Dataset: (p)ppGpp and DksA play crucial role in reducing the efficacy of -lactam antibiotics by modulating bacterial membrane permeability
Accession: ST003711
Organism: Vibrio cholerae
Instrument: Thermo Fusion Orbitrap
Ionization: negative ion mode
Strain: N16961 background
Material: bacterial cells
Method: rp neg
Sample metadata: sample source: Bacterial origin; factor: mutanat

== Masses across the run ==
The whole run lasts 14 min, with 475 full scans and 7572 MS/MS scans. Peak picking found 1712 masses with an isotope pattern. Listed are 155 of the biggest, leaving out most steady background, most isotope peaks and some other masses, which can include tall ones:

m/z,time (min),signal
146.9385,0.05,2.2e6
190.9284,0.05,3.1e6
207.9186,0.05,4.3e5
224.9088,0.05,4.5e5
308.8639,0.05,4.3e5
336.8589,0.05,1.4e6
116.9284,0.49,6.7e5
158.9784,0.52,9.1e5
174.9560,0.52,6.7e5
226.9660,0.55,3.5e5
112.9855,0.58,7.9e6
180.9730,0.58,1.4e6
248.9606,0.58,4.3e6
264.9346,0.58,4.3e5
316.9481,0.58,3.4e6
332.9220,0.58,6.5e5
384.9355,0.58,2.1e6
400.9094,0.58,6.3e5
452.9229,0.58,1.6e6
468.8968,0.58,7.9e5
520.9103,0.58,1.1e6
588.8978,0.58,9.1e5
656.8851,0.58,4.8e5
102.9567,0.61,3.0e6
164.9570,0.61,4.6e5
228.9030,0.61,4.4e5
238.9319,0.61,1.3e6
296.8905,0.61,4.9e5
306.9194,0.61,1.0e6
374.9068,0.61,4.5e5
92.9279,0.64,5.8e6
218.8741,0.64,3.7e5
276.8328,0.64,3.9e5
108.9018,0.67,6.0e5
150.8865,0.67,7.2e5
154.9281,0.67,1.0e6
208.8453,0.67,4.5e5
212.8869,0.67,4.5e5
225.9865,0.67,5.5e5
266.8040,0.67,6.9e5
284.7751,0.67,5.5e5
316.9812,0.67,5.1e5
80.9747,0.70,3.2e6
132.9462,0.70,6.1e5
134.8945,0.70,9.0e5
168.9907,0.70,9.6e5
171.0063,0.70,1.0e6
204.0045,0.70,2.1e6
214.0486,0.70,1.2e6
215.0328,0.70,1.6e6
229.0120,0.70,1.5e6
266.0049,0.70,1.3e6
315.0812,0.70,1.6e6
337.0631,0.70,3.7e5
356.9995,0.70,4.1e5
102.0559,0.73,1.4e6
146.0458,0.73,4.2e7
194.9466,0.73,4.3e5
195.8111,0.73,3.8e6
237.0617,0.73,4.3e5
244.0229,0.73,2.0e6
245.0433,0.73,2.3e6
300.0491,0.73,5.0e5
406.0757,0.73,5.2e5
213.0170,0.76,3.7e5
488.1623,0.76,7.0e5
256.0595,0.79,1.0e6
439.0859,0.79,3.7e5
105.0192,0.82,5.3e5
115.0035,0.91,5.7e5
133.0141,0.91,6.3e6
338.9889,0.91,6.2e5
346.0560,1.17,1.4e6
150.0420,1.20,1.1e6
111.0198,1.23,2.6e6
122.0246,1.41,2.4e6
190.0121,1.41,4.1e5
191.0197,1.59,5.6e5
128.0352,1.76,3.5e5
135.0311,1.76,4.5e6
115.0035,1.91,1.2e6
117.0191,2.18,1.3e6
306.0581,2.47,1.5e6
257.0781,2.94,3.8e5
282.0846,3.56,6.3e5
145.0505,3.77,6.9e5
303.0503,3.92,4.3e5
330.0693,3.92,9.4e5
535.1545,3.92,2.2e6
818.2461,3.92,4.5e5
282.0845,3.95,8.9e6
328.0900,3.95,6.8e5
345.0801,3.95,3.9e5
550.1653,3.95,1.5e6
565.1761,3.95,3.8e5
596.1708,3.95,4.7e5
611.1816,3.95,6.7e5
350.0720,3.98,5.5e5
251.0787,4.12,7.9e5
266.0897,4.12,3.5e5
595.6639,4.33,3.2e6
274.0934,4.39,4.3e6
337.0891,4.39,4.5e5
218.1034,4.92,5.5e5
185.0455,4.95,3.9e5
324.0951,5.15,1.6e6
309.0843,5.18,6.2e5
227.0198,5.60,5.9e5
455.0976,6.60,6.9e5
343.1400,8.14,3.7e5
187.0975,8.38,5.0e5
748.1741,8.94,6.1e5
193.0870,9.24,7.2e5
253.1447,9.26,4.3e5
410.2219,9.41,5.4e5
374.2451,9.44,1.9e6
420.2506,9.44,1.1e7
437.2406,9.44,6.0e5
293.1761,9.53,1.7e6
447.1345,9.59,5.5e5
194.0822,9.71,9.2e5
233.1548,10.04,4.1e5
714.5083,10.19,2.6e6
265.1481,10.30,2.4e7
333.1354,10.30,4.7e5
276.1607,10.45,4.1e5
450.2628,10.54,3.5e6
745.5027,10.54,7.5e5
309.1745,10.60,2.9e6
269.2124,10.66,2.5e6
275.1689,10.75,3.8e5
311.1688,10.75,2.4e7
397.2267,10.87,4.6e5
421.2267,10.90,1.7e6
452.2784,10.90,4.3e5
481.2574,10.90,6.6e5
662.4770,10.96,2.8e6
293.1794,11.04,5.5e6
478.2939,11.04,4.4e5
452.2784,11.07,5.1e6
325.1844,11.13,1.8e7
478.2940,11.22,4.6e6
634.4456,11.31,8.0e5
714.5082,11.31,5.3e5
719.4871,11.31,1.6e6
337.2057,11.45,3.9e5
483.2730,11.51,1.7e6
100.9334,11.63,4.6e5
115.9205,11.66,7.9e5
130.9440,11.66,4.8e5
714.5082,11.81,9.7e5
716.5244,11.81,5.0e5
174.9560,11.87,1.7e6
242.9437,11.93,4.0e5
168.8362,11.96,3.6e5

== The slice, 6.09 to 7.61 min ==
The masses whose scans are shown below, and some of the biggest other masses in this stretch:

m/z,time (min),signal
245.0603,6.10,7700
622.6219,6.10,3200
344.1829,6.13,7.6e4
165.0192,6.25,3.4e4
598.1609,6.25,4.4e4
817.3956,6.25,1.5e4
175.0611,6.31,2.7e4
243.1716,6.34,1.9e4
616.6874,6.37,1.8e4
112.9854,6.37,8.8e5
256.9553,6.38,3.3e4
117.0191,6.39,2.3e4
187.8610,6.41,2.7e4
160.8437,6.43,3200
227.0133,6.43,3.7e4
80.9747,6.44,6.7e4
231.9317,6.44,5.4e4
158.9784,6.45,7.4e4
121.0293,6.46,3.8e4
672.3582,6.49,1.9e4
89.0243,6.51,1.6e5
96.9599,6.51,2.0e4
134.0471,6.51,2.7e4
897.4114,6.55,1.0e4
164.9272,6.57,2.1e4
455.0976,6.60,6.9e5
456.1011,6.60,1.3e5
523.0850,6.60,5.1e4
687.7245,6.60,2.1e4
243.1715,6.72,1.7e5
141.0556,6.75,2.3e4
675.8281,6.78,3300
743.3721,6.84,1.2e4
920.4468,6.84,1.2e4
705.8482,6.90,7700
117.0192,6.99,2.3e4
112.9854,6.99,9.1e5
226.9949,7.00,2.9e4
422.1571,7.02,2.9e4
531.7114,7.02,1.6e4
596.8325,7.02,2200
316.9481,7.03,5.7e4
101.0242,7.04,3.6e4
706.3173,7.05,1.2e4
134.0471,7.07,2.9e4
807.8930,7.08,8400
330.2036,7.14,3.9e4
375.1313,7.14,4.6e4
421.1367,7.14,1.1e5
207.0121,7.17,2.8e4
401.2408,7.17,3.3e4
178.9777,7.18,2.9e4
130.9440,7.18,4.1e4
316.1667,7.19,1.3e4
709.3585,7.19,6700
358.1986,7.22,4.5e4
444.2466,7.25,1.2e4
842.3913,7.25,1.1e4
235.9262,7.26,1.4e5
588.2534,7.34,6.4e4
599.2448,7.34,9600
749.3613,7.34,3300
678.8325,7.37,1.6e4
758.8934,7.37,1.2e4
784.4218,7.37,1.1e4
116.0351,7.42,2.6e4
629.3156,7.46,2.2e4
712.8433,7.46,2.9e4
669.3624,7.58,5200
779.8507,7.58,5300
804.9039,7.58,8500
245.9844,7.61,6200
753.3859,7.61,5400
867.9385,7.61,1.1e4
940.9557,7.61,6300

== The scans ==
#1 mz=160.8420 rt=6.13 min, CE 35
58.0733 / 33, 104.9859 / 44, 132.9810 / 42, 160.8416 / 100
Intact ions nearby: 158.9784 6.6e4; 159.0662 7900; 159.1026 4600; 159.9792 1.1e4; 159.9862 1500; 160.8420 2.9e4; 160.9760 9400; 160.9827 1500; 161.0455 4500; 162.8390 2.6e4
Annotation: Likely inorganic or metal-containing ion. This scan alone may not settle the call.

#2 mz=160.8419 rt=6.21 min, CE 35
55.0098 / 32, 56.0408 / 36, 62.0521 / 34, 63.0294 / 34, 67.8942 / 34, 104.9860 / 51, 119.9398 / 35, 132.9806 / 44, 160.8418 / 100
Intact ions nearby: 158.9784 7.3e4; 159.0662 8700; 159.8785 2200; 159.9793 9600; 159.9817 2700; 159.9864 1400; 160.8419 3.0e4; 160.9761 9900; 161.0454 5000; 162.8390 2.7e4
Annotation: Likely inorganic or metal-containing ion. This scan alone may not settle the call.

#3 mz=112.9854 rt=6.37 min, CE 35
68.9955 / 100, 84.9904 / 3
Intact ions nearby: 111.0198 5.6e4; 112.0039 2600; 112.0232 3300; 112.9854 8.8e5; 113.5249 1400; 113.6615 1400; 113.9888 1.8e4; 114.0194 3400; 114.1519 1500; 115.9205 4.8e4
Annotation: Tentatively Trifluoroacetic acid, O=C(O)C(F)(F)F or a related isomer (C2HF3O2, [M-H]-). Class: Carboxylic acids and derivatives.
Possible structures for C2HF3O2 [M-H]- (probability):
  Trifluoroacetic acid, O=C(O)C(F)(F)F, p=48%
  not listed, p=52%
Annotated peaks:
  m/z 68.9955 CF3- (CO2 lost)

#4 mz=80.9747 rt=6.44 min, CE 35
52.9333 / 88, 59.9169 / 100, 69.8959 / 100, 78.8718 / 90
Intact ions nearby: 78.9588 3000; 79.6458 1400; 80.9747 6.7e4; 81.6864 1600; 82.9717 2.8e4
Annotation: Likely inorganic or metal-containing ion.

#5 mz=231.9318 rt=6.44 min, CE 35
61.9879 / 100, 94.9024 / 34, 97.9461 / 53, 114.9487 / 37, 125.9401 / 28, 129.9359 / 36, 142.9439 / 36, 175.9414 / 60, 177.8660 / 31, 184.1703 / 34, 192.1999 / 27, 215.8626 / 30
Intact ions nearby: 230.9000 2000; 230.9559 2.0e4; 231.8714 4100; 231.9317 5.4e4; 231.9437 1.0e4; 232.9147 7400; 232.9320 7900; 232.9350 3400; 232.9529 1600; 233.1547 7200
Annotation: Likely inorganic or metal-containing ion.

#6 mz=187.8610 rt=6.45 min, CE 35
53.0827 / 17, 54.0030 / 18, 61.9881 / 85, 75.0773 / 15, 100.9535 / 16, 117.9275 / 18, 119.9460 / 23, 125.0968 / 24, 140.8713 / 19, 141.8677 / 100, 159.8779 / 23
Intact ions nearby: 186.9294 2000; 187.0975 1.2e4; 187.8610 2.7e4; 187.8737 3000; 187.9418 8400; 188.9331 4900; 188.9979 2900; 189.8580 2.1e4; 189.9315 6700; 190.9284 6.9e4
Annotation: Likely inorganic or metal-containing ion.

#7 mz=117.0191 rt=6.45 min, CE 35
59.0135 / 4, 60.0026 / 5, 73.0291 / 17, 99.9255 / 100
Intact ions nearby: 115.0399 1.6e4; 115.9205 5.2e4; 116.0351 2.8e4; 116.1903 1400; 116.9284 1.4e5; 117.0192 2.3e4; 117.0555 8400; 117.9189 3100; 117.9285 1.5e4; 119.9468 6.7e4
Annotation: Ion formula C4H5O4-; adduct and structure open. Much of the strong signal is not assigned to this ion. The spectrum may be mixed.

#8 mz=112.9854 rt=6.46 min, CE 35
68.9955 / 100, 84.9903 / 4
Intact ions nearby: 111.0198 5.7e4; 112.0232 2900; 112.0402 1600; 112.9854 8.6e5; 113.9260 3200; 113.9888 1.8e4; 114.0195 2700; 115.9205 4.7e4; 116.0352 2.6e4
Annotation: [M-H]- of C2HF3O2; best candidate, uncertain: Trifluoroacetic acid, O=C(O)C(F)(F)F.
Possible structures for C2HF3O2 [M-H]- (probability):
  Trifluoroacetic acid, O=C(O)C(F)(F)F, p=57%
  not listed, p=43%
Annotated peaks:
  m/z 68.9955 CF3- (CO2 lost)

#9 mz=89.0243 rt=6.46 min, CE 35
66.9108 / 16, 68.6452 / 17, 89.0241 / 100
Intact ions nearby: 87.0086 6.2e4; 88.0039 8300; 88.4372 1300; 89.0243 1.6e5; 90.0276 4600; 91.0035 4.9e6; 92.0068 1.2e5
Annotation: Ion formula C3H5O3-; adduct and structure open. This scan alone may not settle the call.

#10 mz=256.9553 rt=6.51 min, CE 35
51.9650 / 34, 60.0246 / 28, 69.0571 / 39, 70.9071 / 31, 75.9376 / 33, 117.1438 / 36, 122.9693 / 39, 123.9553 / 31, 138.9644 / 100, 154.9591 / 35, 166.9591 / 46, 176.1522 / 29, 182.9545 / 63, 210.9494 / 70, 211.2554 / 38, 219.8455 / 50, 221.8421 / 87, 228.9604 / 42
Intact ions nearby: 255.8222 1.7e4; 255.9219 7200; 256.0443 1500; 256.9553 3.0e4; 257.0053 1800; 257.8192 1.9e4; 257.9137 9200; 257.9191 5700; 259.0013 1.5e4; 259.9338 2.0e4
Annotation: Likely inorganic or metal-containing ion.

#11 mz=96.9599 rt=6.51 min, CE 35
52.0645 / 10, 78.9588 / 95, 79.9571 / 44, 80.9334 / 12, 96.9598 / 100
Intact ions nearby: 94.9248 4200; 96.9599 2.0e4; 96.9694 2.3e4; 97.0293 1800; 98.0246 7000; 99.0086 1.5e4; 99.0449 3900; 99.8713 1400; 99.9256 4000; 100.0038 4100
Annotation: Likely inorganic or metal-containing ion. The spectrum may be mixed.

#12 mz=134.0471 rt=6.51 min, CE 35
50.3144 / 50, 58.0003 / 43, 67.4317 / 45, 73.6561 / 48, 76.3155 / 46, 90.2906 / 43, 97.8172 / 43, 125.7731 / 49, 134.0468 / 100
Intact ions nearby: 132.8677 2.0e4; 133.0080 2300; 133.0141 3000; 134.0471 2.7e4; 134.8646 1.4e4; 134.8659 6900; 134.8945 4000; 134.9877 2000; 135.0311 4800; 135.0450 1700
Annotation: Tentative composition C5H4N5-. This scan alone may not settle the call. Much of the strong signal is not assigned to this ion.

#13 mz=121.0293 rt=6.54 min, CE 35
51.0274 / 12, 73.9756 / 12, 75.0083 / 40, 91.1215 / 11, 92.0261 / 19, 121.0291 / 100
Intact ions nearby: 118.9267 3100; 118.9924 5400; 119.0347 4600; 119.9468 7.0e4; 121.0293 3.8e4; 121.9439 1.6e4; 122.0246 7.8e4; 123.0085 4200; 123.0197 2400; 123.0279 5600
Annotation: Ion formula C7H5O2-; adduct and structure open. This scan alone may not settle the call.

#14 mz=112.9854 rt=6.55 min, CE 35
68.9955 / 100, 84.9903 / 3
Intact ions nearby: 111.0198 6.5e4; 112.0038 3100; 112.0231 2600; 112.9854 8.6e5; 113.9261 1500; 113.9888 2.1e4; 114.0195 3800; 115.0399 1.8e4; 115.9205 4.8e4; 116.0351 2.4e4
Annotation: [M-H]- of C2HF3O2, probably Trifluoroacetic acid, O=C(O)C(F)(F)F. Class: Carboxylic acids and derivatives.
Possible structures for C2HF3O2 [M-H]- (probability):
  Trifluoroacetic acid, O=C(O)C(F)(F)F, p=81%
  not listed, p=19%
Annotated peaks:
  m/z 68.9955 CF3- (CO2 lost)

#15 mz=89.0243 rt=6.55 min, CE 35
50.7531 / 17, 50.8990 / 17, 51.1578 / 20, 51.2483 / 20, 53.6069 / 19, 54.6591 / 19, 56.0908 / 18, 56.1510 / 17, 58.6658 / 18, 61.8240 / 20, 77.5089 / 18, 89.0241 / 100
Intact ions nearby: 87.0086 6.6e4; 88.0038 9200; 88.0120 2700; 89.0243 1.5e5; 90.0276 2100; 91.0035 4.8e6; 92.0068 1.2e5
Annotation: Ion formula C3H5O3-; adduct and structure open. This scan alone may not settle the call. Much of the strong signal is not assigned to this ion.

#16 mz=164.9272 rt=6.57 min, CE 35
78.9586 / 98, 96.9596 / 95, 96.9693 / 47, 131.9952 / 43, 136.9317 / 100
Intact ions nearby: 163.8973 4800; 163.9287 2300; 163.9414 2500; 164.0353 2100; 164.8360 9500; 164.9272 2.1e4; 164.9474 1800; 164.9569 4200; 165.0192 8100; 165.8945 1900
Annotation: Likely inorganic or metal-containing ion. The spectrum may be mixed.

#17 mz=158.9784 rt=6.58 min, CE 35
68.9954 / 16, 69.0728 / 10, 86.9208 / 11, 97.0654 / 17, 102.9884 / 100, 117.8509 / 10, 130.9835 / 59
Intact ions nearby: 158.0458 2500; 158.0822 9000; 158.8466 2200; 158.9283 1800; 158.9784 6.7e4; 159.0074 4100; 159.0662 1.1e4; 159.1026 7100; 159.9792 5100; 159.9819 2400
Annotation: Neutral losses: CO to 130.9835.

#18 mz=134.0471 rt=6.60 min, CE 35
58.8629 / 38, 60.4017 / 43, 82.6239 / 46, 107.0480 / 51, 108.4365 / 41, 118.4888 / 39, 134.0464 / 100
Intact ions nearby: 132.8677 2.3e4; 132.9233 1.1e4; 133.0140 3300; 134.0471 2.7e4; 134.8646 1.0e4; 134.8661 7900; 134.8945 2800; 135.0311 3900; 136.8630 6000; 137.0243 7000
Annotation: Tentative composition C5H4N5-. This scan alone may not settle the call. Much of the strong signal is not assigned to this ion.

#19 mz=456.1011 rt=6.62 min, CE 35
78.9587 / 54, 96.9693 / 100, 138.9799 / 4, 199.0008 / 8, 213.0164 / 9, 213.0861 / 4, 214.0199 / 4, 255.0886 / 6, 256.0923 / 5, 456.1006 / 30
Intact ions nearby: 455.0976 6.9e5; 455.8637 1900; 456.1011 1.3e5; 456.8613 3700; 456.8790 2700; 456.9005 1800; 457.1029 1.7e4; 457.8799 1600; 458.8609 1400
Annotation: [M-H]- of C17H21N4O9P; best candidate, uncertain: flavin mononucleotide, Cc1cc2nc3c(O)nc(=O)nc-3n(CC(O)C(O)C(O)COP(=O)(O)O)c2cc1C. Class: Pteridines and derivatives. What was isolated is the M+1 isotope of that ion.

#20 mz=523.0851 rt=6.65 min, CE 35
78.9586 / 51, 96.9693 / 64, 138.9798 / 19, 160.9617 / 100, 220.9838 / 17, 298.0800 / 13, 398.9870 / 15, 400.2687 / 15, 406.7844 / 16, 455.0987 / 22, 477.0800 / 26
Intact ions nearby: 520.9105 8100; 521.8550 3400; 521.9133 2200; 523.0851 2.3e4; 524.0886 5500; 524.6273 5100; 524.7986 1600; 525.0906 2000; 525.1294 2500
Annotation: Ion formula C18H21N4NaO11P-; adduct and structure open. Another ion of the same compound would help confirm this.
Annotated peaks:
  m/z 78.9586 O3P-
  m/z 96.9693 H2O4P-
  m/z 160.9617 C2H3NaO5P-

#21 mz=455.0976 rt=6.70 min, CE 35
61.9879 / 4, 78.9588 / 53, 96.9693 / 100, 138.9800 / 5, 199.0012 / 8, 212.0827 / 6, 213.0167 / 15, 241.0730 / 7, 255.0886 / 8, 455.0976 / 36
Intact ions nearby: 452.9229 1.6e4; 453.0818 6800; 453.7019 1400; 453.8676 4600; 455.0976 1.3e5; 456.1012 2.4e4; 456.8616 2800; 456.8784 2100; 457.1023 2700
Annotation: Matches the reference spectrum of flavin mononucleotide. Formula C17H21N4O9P, ion [M-H]-, structure Cc1cc2nc3c(O)nc(=O)nc-3n(CC(O)C(O)C(O)COP(=O)(O)O)c2cc1C. Class: Nucleosides, nucleotides, and analogues / Flavin nucleotides.
Annotated peaks:
  m/z 78.9588 O3P- metaphosphate
  m/z 96.9693 H2O4P- dihydrogen phosphate
  m/z 138.9800 C2H4O5P-
  m/z 199.0012 C4H8O7P-
  m/z 212.0827 C12H10N3O-
  m/z 213.0167 C5H10O7P-
  m/z 241.0730 C12H9N4O2-
  m/z 255.0886 C13H11N4O2-
  m/z 455.0976 precursor

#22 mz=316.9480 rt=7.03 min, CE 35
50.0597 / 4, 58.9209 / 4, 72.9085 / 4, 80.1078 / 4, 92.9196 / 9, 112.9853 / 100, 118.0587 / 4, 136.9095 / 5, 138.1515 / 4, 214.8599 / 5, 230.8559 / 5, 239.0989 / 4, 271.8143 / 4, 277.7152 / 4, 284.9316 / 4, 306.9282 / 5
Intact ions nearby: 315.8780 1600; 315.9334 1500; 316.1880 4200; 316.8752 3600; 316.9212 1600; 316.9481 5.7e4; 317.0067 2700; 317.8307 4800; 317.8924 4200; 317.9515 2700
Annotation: Likely inorganic or metal-containing ion.

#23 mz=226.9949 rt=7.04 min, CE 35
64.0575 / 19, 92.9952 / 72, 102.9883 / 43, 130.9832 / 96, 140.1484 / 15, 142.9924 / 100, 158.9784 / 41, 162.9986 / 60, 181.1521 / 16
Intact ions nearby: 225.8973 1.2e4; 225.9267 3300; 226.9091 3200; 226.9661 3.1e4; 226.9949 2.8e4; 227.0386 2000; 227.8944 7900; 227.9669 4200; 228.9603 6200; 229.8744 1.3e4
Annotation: Ion formula C5H2F7O2-; adduct and structure open.
Annotated peaks:
  m/z 92.9952 C3F3-
  m/z 142.9924 C4F5- (CH2F2O2 lost)
  m/z 162.9986 C4HF6- (CHFO2 lost)

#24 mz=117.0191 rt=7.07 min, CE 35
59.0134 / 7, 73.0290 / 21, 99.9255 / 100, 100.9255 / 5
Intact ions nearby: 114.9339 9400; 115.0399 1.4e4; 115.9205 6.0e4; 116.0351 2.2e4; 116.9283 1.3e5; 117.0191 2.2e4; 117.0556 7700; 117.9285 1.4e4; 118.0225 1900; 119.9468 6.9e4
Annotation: Ion formula C4H5O4-; adduct and structure open. Much of the strong signal is not assigned to this ion. The spectrum may be mixed.

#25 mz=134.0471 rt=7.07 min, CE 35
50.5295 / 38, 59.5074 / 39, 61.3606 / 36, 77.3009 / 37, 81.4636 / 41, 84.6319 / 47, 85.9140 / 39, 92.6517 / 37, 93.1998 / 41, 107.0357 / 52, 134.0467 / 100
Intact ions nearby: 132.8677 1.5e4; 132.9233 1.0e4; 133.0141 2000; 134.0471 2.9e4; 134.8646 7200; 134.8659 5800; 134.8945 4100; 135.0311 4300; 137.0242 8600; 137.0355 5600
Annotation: Tentative composition C5H4N5-. This scan alone may not settle the call. Much of the strong signal is not assigned to this ion.

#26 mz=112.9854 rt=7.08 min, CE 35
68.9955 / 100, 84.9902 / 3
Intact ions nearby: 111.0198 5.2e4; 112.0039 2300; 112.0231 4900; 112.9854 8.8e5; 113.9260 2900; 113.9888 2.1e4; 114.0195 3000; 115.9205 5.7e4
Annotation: [M-H]- of C2HF3O2, probably Trifluoroacetic acid, O=C(O)C(F)(F)F. Class: Carboxylic acids and derivatives.
Possible structures for C2HF3O2 [M-H]- (probability):
  Trifluoroacetic acid, O=C(O)C(F)(F)F, p=81%
  not listed, p=19%
Annotated peaks:
  m/z 68.9955 CF3- (CO2 lost)

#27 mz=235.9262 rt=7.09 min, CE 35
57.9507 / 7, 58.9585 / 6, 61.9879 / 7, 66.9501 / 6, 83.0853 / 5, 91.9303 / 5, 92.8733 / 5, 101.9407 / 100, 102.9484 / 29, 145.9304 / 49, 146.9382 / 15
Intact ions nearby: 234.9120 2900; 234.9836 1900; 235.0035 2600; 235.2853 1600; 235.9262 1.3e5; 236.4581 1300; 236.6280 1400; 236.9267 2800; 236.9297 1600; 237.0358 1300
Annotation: Likely inorganic or metal-containing ion.

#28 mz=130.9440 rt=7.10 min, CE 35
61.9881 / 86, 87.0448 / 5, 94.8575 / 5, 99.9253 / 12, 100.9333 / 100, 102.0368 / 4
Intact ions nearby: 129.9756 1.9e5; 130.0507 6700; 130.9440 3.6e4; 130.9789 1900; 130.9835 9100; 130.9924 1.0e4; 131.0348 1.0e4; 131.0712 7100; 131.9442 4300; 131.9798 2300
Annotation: Likely inorganic or metal-containing ion. The spectrum may be mixed.

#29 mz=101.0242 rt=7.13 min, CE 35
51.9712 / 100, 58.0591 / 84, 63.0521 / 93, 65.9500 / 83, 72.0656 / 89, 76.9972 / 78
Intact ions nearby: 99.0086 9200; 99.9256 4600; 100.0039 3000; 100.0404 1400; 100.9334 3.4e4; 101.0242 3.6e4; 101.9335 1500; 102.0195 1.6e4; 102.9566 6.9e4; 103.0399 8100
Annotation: Tentative composition C4H5O3-. This scan alone may not settle the call. Much of the strong signal is not assigned to this ion.

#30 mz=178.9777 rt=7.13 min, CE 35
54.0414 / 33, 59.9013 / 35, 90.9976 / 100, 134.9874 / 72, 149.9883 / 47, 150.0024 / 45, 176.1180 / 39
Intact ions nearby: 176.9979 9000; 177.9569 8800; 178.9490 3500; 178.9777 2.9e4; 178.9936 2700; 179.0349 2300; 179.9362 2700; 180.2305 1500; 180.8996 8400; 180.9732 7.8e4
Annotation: Likely inorganic or metal-containing ion. This scan alone may not settle the call.

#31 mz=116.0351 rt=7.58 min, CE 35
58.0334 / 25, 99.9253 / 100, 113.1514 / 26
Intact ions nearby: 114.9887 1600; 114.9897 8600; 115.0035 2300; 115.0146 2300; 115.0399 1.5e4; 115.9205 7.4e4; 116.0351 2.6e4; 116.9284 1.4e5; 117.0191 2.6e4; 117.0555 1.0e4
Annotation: Ion formula C4H6NO3-; adduct and structure open. This scan alone may not settle the call. Much of the strong signal is not assigned to this ion. The spectrum may be mixed.

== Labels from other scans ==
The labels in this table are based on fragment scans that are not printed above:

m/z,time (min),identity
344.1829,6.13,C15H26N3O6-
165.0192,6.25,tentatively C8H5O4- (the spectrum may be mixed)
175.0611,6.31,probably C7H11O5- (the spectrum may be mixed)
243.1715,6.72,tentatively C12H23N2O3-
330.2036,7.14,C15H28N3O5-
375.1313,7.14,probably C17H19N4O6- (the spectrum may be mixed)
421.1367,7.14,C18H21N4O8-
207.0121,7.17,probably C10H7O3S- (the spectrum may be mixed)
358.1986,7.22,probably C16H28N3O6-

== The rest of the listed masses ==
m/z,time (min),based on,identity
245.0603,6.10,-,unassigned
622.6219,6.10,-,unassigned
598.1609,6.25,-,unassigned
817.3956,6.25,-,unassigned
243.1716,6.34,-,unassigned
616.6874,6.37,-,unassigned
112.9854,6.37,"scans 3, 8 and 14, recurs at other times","likely Trifluoroacetic acid, C2HF3O2 [M-H]-, usually a lab contaminant (perhaps background, or a peak's tail)"
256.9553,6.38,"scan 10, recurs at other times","probably an inorganic or metal-containing ion (perhaps background, or a peak's tail)"
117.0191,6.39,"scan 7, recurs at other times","probably C4H5O4- (the spectrum may be mixed) (perhaps background, or a peak's tail)"
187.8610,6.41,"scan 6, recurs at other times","probably an inorganic or metal-containing ion (perhaps background, or a peak's tail)"
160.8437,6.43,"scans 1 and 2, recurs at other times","probably an inorganic or metal-containing ion (perhaps background, or a peak's tail)"
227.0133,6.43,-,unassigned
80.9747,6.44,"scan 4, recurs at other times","probably an inorganic or metal-containing ion (perhaps background, or a peak's tail)"
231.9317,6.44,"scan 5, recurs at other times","probably an inorganic or metal-containing ion (perhaps background, or a peak's tail)"
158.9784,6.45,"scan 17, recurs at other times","unassigned (perhaps background, or a peak's tail)"
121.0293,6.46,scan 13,probably C7H5O2-
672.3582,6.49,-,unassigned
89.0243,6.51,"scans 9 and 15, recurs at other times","probably C3H5O3- (perhaps background, or a peak's tail)"
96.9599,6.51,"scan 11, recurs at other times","probably an inorganic or metal-containing ion (perhaps background, or a peak's tail)"
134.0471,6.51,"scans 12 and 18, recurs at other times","tentatively C5H4N5- (the spectrum may be mixed) (perhaps background, or a peak's tail)"
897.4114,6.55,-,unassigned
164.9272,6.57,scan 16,probably an inorganic or metal-containing ion
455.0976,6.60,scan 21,"putatively flavin mononucleotide, C17H21N4O9P [M-H]-"
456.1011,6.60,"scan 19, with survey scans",probably an isotope peak of 455.0976
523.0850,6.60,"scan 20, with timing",probably [M-H+HCOONa]- of the molecule that gives 455.0976 (putatively flavin mononucleotide)
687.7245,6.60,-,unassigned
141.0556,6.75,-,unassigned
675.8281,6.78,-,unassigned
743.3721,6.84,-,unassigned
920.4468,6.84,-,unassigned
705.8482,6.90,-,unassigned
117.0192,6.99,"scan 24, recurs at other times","probably C4H5O4- (the spectrum may be mixed) (perhaps background, or a peak's tail)"
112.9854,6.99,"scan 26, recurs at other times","likely Trifluoroacetic acid, C2HF3O2 [M-H]-, usually a lab contaminant (perhaps background, or a peak's tail)"
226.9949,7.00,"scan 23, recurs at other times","C5H2F7O2- (perhaps background, or a peak's tail)"
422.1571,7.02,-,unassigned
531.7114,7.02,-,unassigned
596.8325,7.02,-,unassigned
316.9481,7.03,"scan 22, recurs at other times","probably an inorganic or metal-containing ion (perhaps background, or a peak's tail)"
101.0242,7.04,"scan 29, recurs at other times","tentatively C4H5O3- (the spectrum may be mixed) (perhaps background, or a peak's tail)"
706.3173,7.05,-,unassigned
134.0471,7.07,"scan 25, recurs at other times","tentatively C5H4N5- (the spectrum may be mixed) (perhaps background, or a peak's tail)"
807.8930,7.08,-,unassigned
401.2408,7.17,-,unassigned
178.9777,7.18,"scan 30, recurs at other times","probably an inorganic or metal-containing ion (perhaps background, or a peak's tail)"
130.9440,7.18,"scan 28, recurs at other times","probably an inorganic or metal-containing ion (perhaps background, or a peak's tail)"
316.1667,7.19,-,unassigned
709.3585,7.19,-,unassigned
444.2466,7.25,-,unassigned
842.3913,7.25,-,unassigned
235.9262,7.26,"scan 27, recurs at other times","probably an inorganic or metal-containing ion (perhaps background, or a peak's tail)"
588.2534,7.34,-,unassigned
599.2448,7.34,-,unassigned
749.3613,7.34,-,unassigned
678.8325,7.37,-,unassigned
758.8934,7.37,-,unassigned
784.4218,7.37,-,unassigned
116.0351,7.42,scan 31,probably C4H6NO3- (the spectrum may be mixed)
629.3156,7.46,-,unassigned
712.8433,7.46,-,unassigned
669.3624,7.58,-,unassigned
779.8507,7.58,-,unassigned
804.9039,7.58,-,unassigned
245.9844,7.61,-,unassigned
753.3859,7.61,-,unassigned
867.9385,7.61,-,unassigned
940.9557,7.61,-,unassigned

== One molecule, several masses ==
- At 6.60 min, 2 masses probably come from one molecule, putatively flavin mononucleotide (C17H21N4O9P): 455.0976 [M-H]- and 523.0850 [M-H+HCOONa]-.